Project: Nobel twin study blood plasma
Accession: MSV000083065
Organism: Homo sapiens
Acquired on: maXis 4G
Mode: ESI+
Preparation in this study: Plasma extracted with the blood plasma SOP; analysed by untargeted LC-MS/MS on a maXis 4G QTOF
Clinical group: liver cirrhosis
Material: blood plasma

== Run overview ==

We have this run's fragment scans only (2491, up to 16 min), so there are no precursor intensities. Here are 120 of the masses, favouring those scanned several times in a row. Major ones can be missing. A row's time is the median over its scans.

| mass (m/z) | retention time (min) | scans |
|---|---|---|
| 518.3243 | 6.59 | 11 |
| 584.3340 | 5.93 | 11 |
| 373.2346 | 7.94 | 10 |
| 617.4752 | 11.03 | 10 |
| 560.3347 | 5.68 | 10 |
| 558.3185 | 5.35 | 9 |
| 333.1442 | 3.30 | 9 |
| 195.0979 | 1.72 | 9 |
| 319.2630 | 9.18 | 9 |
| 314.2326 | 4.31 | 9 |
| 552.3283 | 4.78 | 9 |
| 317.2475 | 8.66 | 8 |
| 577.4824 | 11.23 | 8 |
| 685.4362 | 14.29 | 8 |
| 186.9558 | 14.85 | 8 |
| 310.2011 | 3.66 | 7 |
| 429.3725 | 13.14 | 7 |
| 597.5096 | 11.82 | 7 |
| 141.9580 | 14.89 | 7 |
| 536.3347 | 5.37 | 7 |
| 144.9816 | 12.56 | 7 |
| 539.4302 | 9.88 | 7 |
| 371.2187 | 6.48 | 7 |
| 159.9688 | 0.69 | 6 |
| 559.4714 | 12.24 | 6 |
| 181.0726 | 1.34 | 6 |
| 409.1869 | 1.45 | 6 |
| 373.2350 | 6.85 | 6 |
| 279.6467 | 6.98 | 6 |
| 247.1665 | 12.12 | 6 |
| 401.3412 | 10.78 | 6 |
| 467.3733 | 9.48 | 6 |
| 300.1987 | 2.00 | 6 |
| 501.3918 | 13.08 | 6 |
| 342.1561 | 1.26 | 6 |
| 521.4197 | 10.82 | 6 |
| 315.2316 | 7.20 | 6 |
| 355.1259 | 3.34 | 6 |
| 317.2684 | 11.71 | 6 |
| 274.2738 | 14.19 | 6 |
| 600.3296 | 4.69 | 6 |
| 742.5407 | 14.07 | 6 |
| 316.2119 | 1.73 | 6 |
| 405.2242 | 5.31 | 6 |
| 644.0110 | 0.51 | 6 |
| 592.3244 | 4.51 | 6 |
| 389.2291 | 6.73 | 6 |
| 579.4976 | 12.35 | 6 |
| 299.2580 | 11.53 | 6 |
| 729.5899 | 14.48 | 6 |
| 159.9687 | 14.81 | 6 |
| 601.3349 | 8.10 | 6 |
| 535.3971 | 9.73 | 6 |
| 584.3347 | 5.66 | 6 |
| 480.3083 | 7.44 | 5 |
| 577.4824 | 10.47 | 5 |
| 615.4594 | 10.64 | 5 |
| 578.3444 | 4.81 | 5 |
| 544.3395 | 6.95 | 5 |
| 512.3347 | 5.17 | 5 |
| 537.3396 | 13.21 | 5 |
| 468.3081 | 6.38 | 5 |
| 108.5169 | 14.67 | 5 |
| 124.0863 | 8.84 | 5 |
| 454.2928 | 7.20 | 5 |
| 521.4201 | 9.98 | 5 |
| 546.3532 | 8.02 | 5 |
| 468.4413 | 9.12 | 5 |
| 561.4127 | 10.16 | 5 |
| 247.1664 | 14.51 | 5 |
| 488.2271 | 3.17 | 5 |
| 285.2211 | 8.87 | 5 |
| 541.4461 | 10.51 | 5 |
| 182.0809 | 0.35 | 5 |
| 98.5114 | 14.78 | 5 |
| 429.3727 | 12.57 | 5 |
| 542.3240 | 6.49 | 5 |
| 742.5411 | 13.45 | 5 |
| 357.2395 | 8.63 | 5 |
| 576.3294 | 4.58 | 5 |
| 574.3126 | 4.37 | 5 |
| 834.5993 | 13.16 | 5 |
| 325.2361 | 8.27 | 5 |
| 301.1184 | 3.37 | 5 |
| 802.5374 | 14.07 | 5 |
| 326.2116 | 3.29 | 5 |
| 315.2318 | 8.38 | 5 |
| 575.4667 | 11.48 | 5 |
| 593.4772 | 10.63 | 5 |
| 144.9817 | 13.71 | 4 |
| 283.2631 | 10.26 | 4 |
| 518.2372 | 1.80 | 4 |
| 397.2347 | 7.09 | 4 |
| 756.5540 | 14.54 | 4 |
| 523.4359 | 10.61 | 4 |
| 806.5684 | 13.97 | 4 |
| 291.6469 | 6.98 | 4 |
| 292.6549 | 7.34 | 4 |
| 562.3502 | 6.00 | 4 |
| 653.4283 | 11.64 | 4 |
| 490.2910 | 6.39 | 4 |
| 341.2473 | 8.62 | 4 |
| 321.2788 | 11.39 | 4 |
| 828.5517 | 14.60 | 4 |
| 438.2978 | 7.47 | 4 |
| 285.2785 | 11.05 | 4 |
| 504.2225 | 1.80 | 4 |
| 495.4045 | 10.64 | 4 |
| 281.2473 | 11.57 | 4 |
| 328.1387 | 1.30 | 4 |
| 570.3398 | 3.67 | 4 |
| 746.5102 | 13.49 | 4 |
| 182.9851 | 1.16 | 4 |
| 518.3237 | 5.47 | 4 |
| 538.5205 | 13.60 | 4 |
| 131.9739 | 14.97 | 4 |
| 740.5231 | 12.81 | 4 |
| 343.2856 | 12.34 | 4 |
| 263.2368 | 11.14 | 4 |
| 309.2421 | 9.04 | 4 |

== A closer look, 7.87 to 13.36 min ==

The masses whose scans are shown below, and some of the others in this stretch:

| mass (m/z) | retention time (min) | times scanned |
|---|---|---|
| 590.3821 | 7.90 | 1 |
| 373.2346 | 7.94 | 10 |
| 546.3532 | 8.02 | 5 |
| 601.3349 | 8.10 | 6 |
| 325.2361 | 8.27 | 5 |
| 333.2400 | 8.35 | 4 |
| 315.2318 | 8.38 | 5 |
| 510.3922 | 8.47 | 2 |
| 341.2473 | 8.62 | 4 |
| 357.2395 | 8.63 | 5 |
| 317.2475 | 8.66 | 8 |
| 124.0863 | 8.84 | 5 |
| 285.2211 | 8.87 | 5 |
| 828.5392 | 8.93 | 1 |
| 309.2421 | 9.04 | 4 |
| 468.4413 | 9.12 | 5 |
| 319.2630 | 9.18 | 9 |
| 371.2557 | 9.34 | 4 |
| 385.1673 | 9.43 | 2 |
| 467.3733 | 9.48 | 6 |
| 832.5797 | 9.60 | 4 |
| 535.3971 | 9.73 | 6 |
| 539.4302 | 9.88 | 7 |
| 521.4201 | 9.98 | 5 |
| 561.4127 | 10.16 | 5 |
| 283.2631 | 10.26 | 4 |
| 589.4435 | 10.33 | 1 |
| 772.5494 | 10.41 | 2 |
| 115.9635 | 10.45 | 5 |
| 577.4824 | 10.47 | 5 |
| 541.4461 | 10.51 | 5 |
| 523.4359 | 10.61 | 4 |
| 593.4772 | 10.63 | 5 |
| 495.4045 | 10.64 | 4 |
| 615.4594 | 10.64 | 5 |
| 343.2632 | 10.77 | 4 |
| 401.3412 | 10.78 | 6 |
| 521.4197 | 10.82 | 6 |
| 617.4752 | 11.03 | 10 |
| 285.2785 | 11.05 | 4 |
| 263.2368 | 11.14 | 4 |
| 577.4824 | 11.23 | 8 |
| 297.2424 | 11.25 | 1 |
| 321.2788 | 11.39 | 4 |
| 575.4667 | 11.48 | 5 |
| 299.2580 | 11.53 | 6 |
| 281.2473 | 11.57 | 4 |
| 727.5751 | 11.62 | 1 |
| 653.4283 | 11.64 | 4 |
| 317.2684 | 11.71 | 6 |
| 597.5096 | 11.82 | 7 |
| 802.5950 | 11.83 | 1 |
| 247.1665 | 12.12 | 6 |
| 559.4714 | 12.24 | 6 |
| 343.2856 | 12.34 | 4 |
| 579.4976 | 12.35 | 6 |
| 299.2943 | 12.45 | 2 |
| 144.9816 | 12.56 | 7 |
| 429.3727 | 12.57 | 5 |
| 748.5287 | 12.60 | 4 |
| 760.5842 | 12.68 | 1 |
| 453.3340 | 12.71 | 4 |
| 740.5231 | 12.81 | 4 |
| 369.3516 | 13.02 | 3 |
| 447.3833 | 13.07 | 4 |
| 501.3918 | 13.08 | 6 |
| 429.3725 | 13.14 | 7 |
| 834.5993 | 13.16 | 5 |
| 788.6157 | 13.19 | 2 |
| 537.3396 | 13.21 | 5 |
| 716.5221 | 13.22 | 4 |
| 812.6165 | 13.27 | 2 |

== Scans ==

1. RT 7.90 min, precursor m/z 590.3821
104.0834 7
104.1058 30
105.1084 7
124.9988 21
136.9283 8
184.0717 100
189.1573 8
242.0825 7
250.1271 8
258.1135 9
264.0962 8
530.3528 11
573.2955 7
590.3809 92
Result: Probably PC 22:2, C30H56NO8P, as [M+H]+. (p = 0.75).
Peak formulas, by exact mass:
  m/z 104.1058 C5H14NO+
  m/z 124.9988 C2H6O4P+
  m/z 184.0717 C5H15NO4P+
  m/z 590.3809 C30H57NO8P+ precursor

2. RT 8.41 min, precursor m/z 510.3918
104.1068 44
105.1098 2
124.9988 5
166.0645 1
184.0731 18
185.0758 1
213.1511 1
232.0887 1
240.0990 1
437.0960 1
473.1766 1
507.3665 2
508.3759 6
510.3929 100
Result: Level 3: C26H56NO6P | [M+H]+ | LPC O-18:0 or isomer. Branching and the place of the chain on the backbone are not determined.
Peak formulas, by exact mass:
  m/z 104.1068 C5H14NO+
  m/z 124.9988 C2H6O4P+
  m/z 184.0731 C5H15NO4P+
  m/z 240.0990 C8H19NO5P+
  m/z 510.3929 C26H57NO6P+ precursor

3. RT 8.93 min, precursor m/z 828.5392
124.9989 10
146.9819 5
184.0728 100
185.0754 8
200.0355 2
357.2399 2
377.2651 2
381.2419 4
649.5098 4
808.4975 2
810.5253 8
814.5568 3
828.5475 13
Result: C44H79NO11P+; most likely C44H78NO11P as [M+H]+. No structure assigned. (p = 0.71).
Peak formulas, by exact mass:
  m/z 124.9989 C2H6O4P+
  m/z 184.0728 C5H15NO4P+
  m/z 810.5253 C44H77NO10P+
Ranked candidates for C44H78NO11P [M+H]+:
  CCCCCC=CCC1C(=CC2OC2CCCC(=O)OC(COC(=O)CCCCCCCCCCCCCCC)COP(=O)([O-])OCC[N+](C)(C)C)C(=O)CC1O 22%
  CCCCCCC=CCCCCCCCC(=O)OCC(COP(=O)([O-])OCC[N+](C)(C)C)OC(=O)CCCC=CCC1C(=O)CC(O)C1C=CC(O)CCCCC 3%
  something else 75%

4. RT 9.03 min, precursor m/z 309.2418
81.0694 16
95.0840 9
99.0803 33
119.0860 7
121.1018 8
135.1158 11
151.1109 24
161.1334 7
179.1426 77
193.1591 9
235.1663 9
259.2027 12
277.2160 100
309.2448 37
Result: Composition C19H33O3+; not identified further. (p = 1.00).
Peak formulas, by exact mass:
  m/z 81.0694 C6H9+
  m/z 99.0803 C6H11O+
  m/z 119.0860 C9H11+
  m/z 135.1158 C10H15+
  m/z 151.1109 C10H15O+
  m/z 179.1426 C12H19O+
  m/z 277.2160 C18H29O2+
  m/z 309.2448 C19H33O3+ precursor

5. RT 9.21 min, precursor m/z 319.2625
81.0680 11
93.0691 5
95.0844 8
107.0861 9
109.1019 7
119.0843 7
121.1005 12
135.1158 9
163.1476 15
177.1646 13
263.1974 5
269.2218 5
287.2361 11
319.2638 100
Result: Composition C21H35O2+; not identified further. (p = 1.00).
Peak formulas, by exact mass:
  m/z 93.0691 C7H9+
  m/z 95.0844 C7H11+
  m/z 107.0861 C8H11+
  m/z 119.0843 C9H11+
  m/z 121.1005 C9H13+
  m/z 135.1158 C10H15+
  m/z 163.1476 C12H19+
  m/z 287.2361 C20H31O+
  m/z 319.2638 C21H35O2+ precursor

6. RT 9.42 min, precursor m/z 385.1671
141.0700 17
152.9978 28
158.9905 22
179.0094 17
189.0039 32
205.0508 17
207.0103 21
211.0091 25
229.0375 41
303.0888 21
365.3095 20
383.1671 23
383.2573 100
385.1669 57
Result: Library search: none. No formula scored well. By mass alone: 141.0700 C11H9+.

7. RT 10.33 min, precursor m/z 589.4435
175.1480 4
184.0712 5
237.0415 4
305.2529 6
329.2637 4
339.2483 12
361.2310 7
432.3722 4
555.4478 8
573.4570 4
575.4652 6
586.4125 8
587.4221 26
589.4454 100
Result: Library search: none. No formula scored well.

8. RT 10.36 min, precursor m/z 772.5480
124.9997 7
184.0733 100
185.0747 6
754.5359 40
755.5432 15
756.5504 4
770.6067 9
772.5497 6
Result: A weak lead: PC 34:3;O, C42H78NO9P, [M+H]+. The call may need more than this one scan. (p = 0.54).
Peak formulas, by exact mass:
  m/z 124.9997 C2H6O4P+
  m/z 184.0733 C5H15NO4P+
  m/z 754.5359 C42H77NO8P+
  m/z 755.5432 C42H78NO8P+•
  m/z 772.5497 C42H79NO9P+ precursor

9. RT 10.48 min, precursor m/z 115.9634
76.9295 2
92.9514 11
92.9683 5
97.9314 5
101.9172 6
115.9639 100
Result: Reads as inorganic or metal-containing ion. (p = 0.65)

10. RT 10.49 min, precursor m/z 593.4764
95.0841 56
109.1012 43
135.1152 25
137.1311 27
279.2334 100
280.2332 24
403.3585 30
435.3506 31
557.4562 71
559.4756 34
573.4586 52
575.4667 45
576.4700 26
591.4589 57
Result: Tentative composition C36H65O6+. A better scan would help confirm this.

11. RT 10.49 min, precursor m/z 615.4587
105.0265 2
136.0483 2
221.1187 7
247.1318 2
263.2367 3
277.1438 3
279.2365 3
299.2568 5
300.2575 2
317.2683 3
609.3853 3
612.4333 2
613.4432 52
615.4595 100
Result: Tentative composition C36H64NaO6+.

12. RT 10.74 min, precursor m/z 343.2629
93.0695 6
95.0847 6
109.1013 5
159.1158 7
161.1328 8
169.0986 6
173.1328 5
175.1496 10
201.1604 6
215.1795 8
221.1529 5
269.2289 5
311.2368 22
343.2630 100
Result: Composition C23H35O2+; not identified further. (p = 1.00).
Peak formulas, by exact mass:
  m/z 93.0695 C7H9+
  m/z 95.0847 C7H11+
  m/z 109.1013 C8H13+
  m/z 159.1158 C12H15+
  m/z 161.1328 C12H17+
  m/z 173.1328 C13H17+
  m/z 215.1795 C16H23+
  m/z 221.1529 C14H21O2+
  m/z 311.2368 C22H31O+
  m/z 343.2630 C23H35O2+ precursor

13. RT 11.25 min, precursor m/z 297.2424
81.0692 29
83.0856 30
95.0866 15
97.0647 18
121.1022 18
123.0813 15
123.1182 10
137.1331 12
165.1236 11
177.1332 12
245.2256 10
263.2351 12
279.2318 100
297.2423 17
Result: Composition C18H33O3+; not identified further. (p = 1.00).
Peak formulas, by exact mass:
  m/z 81.0692 C6H9+
  m/z 83.0856 C6H11+
  m/z 97.0647 C6H9O+
  m/z 279.2318 C18H31O2+
  m/z 297.2423 C18H33O3+ precursor

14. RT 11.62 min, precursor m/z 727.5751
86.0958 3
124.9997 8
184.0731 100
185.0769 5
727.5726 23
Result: C41H80N2O6P+; most likely C41H79N2O6P as [M+H]+. No structure assigned. (p = 0.99).
Peak formulas, by exact mass:
  m/z 124.9997 C2H6O4P+
  m/z 184.0731 C5H15NO4P+
  m/z 727.5726 C41H80N2O6P+ precursor

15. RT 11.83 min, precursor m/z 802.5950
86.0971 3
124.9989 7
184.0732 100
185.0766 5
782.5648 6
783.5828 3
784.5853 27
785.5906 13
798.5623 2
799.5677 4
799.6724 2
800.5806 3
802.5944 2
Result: Probably PC 36:2;O, C44H84NO9P, as [M+H]+. (p = 0.90).
Peak formulas, by exact mass:
  m/z 124.9989 C2H6O4P+
  m/z 184.0732 C5H15NO4P+
  m/z 784.5853 C44H83NO8P+
  m/z 802.5944 C44H85NO9P+ precursor

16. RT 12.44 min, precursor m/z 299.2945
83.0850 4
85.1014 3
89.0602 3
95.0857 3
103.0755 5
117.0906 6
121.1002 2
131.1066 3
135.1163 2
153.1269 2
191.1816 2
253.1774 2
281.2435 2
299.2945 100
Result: C19H39O2+; most likely C19H38O2 as [M+H]+. No structure assigned. (p = 0.99).
Peak formulas, by exact mass:
  m/z 83.0850 C6H11+
  m/z 85.1014 C6H13+
  m/z 95.0857 C7H11+
  m/z 103.0755 C5H11O2+
  m/z 117.0906 C6H13O2+
  m/z 121.1002 C9H13+
  m/z 131.1066 C7H15O2+
  m/z 135.1163 C10H15+
  m/z 153.1269 C10H17O+
  m/z 299.2945 C19H39O2+ precursor
Ranked candidates for C19H38O2 [M+H]+:
  Methyl stearate, CCCCCCCCCCCCCCCCCC(=O)OC 47%
  something else 53%

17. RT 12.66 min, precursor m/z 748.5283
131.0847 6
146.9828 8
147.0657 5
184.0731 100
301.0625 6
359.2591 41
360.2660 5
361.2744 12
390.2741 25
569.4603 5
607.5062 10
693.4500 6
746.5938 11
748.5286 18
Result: Composition C43H75NO7P+; not identified further. (p = 1.00). Class: Glycerophospholipids.
Peak formulas, by exact mass:
  m/z 131.0847 C10H11+
  m/z 146.9828 C4H4O4P+
  m/z 184.0731 C5H15NO4P+
  m/z 359.2591 C26H33N+•
  m/z 361.2744 C26H35N+•
  m/z 390.2741 C20H41NO4P+
  m/z 607.5062 C41H67O3+
  m/z 748.5286 C43H75NO7P+ precursor

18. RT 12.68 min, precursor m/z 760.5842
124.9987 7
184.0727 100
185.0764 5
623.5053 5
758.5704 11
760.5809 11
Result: PC 34:1, C42H82NO8P, [M+H]+; phosphatidylcholine by its class-specific fragments.
Peak formulas, by exact mass:
  m/z 124.9987 C2H6O4P+
  m/z 184.0727 C5H15NO4P+
  m/z 760.5809 C42H83NO8P+ precursor

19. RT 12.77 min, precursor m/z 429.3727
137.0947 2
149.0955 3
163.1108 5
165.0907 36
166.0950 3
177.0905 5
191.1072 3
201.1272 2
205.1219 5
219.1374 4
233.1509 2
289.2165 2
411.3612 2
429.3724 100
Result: Composition C29H49O2+; not identified further. (p = 0.98). Class: Prenol lipids.
Peak formulas, by exact mass:
  m/z 137.0947 C9H13O+
  m/z 149.0955 C10H13O+
  m/z 163.1108 C11H15O+
  m/z 165.0907 C10H13O2+
  m/z 177.0905 C11H13O2+
  m/z 201.1272 C14H17O+
  m/z 205.1219 C13H17O2+
  m/z 219.1374 C14H19O2+
  m/z 411.3612 C29H47O+
  m/z 429.3724 C29H49O2+ precursor

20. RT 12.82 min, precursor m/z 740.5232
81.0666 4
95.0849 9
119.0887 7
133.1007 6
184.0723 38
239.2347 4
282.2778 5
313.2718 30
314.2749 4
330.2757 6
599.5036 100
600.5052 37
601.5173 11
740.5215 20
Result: Composition C41H75NO8P+; not identified further. (p = 1.00).
Peak formulas, by exact mass:
  m/z 95.0849 C7H11+
  m/z 133.1007 C10H13+
  m/z 184.0723 C5H15NO4P+
  m/z 282.2778 C18H36NO+
  m/z 313.2718 C19H37O3+
  m/z 601.5173 C39H69O4+
  m/z 740.5215 C41H75NO8P+ precursor

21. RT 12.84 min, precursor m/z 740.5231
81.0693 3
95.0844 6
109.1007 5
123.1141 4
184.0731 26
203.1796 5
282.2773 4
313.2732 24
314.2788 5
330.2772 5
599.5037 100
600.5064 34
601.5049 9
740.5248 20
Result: Composition C41H75NO8P+; not identified further. (p = 1.00).
Peak formulas, by exact mass:
  m/z 95.0844 C7H11+
  m/z 109.1007 C8H13+
  m/z 184.0731 C5H15NO4P+
  m/z 203.1796 C15H23+
  m/z 313.2732 C19H37O3+
  m/z 330.2772 C22H36NO+
  m/z 740.5248 C41H75NO8P+ precursor

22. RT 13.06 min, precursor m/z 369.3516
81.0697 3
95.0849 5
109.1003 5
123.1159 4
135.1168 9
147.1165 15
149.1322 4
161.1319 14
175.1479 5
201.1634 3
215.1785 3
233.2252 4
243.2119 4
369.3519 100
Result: Composition C27H45+; not identified further. (p = 1.00). Class: Steroids and steroid derivatives.
Peak formulas, by exact mass:
  m/z 81.0697 C6H9+
  m/z 95.0849 C7H11+
  m/z 109.1003 C8H13+
  m/z 123.1159 C9H15+
  m/z 135.1168 C10H15+
  m/z 147.1165 C11H15+
  m/z 149.1322 C11H17+
  m/z 161.1319 C12H17+
  m/z 175.1479 C13H19+
  m/z 201.1634 C15H21+
  m/z 215.1785 C16H23+
  m/z 233.2252 C17H29+
  m/z 369.3519 C27H45+ precursor

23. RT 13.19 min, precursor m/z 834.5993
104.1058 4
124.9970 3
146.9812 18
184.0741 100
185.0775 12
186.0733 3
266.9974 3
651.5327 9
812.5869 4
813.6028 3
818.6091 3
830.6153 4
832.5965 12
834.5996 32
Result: Composition C46H86NNaO8P+; not identified further. (p = 0.95). Class: Glycerophospholipids. This ion alone may not settle the call.
Peak formulas, by exact mass:
  m/z 146.9812 C2H5NaO4P+
  m/z 651.5327 C43H71O4+
  m/z 834.5996 C46H86NNaO8P+ precursor

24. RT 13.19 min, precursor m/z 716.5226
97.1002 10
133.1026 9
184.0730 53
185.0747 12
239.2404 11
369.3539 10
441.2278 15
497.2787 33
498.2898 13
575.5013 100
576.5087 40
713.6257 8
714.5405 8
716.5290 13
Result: Composition C39H75NO8P+; not identified further. (p = 1.00). Class: Glycerophospholipids.
Peak formulas, by exact mass:
  m/z 97.1002 C7H13+
  m/z 184.0730 C5H15NO4P+
  m/z 575.5013 C37H67O4+
  m/z 576.5087 C33H71NO4P+

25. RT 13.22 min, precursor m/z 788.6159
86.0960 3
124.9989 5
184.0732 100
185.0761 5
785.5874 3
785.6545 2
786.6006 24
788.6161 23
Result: [M+H]+ of PC 36:1, C44H86NO8P (rule-based lipid annotation). Only the total of carbons and double bonds is known.
Peak formulas, by exact mass:
  m/z 124.9989 C2H6O4P+
  m/z 184.0732 C5H15NO4P+
  m/z 788.6161 C44H87NO8P+ precursor

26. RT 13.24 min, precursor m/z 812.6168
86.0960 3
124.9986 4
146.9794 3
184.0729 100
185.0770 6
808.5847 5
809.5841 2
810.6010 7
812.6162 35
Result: C46H87NO8P+; most likely C46H86NO8P as [M+H]+. No structure assigned. (p = 0.98).
Peak formulas, by exact mass:
  m/z 184.0729 C5H15NO4P+
  m/z 812.6162 C46H87NO8P+ precursor

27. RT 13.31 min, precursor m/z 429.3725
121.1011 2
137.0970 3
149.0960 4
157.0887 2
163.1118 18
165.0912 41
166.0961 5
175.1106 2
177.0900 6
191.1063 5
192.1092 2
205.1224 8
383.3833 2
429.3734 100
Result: Composition C29H49O2+; not identified further. (p = 0.98). Class: Prenol lipids.
Peak formulas, by exact mass:
  m/z 121.1011 C9H13+
  m/z 149.0960 C10H13O+
  m/z 163.1118 C11H15O+
  m/z 165.0912 C10H13O2+
  m/z 175.1106 C12H15O+
  m/z 177.0900 C11H13O2+
  m/z 191.1063 C12H15O2+
  m/z 205.1224 C13H17O2+
  m/z 429.3734 C29H49O2+ precursor
Ranked candidates for C29H48O2 [M+H]+:
  Cc1c(C)c2c(c(C)c1O)CCC(C)(C=CCC(C)CCCC(C)CCCC(C)C)O2 26%
  something else 74%

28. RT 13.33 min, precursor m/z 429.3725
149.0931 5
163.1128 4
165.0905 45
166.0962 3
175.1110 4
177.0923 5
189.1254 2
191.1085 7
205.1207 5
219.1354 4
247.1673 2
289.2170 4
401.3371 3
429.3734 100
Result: Composition C29H49O2+; not identified further. (p = 0.99).
Peak formulas, by exact mass:
  m/z 165.0905 C10H13O2+
  m/z 175.1110 C12H15O+
  m/z 205.1207 C13H17O2+
  m/z 429.3734 C29H49O2+ precursor

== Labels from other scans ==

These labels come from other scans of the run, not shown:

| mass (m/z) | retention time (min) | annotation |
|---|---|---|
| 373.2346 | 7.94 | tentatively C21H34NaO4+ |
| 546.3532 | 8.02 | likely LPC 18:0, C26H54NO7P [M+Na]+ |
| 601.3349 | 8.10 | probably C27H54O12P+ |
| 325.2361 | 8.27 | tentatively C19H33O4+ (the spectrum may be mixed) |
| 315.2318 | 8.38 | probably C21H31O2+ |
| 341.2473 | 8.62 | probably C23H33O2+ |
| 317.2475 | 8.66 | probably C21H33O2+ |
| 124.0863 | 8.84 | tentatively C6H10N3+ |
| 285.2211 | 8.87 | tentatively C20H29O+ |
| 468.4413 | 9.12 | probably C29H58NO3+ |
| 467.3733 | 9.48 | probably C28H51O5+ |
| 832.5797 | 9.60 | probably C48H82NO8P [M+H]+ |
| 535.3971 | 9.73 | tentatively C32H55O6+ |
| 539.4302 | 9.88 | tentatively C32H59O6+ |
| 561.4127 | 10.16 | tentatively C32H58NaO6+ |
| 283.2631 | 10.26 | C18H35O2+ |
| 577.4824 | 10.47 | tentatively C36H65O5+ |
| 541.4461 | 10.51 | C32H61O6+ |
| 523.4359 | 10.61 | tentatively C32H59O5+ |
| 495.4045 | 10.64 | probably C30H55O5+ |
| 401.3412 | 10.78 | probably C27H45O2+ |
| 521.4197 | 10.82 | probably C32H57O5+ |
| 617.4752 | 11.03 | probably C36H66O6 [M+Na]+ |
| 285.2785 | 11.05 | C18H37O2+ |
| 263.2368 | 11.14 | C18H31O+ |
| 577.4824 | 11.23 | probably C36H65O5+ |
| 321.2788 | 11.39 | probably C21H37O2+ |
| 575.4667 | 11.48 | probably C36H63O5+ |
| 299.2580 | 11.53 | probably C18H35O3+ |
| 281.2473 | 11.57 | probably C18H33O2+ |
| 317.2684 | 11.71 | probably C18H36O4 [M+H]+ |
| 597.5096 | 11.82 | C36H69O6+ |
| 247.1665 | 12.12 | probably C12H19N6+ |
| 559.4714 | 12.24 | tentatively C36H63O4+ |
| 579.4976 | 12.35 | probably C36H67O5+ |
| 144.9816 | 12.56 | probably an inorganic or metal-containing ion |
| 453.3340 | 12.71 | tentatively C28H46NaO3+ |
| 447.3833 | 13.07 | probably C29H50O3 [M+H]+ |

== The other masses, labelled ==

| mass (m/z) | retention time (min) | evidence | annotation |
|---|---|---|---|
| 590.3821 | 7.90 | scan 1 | likely PC 22:2, C30H56NO8P [M+H]+ |
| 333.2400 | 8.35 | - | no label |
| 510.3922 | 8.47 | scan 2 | tentatively LPC O-18:0 or an isomer, C26H56NO6P [M+H]+ |
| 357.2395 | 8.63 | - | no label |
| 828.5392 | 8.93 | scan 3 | probably C44H78NO11P [M+H]+ |
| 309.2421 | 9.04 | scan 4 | C19H33O3+ |
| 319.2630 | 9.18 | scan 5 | C21H35O2+ |
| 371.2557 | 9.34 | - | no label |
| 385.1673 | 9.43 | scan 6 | no label |
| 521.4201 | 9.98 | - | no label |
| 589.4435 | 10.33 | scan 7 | no label |
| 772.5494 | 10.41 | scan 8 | tentatively PC 34:3;O, C42H78NO9P [M+H]+ |
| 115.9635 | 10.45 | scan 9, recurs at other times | probably an inorganic or metal-containing ion (perhaps background, or a peak's tail) |
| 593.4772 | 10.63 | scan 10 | tentatively C36H65O6+ |
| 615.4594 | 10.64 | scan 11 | tentatively C36H64NaO6+ |
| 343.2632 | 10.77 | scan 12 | C23H35O2+ |
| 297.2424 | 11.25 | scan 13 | C18H33O3+ |
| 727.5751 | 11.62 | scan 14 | probably C41H79N2O6P [M+H]+ |
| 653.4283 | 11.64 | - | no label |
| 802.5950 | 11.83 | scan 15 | likely PC 36:2;O, C44H84NO9P [M+H]+ |
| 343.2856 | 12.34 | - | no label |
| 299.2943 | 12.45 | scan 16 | probably C19H38O2 [M+H]+ |
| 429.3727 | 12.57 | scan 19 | C29H49O2+ |
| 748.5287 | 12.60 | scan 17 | C43H75NO7P+ |
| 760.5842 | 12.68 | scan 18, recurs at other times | PC 34:1, C42H82NO8P [M+H]+ (perhaps background, or a peak's tail) |
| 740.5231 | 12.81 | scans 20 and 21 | C41H75NO8P+ |
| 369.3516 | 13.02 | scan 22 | C27H45+ |
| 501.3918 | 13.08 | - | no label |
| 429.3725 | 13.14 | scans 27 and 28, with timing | probably [M+H-H2O]+ of the molecule that gives 447.3833 (C29H50O3) |
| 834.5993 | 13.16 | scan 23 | probably C46H86NNaO8P+ |
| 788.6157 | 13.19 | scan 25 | PC 36:1, C44H86NO8P [M+H]+ |
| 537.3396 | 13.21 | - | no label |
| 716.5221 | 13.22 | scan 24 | C39H75NO8P+ |
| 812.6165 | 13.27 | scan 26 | probably C46H86NO8P [M+H]+ |

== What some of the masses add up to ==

- At 13.07 min, 2 masses probably come from one molecule, C29H50O3: 447.3833 [M+H]+ and 429.3725 [M+H-H2O]+.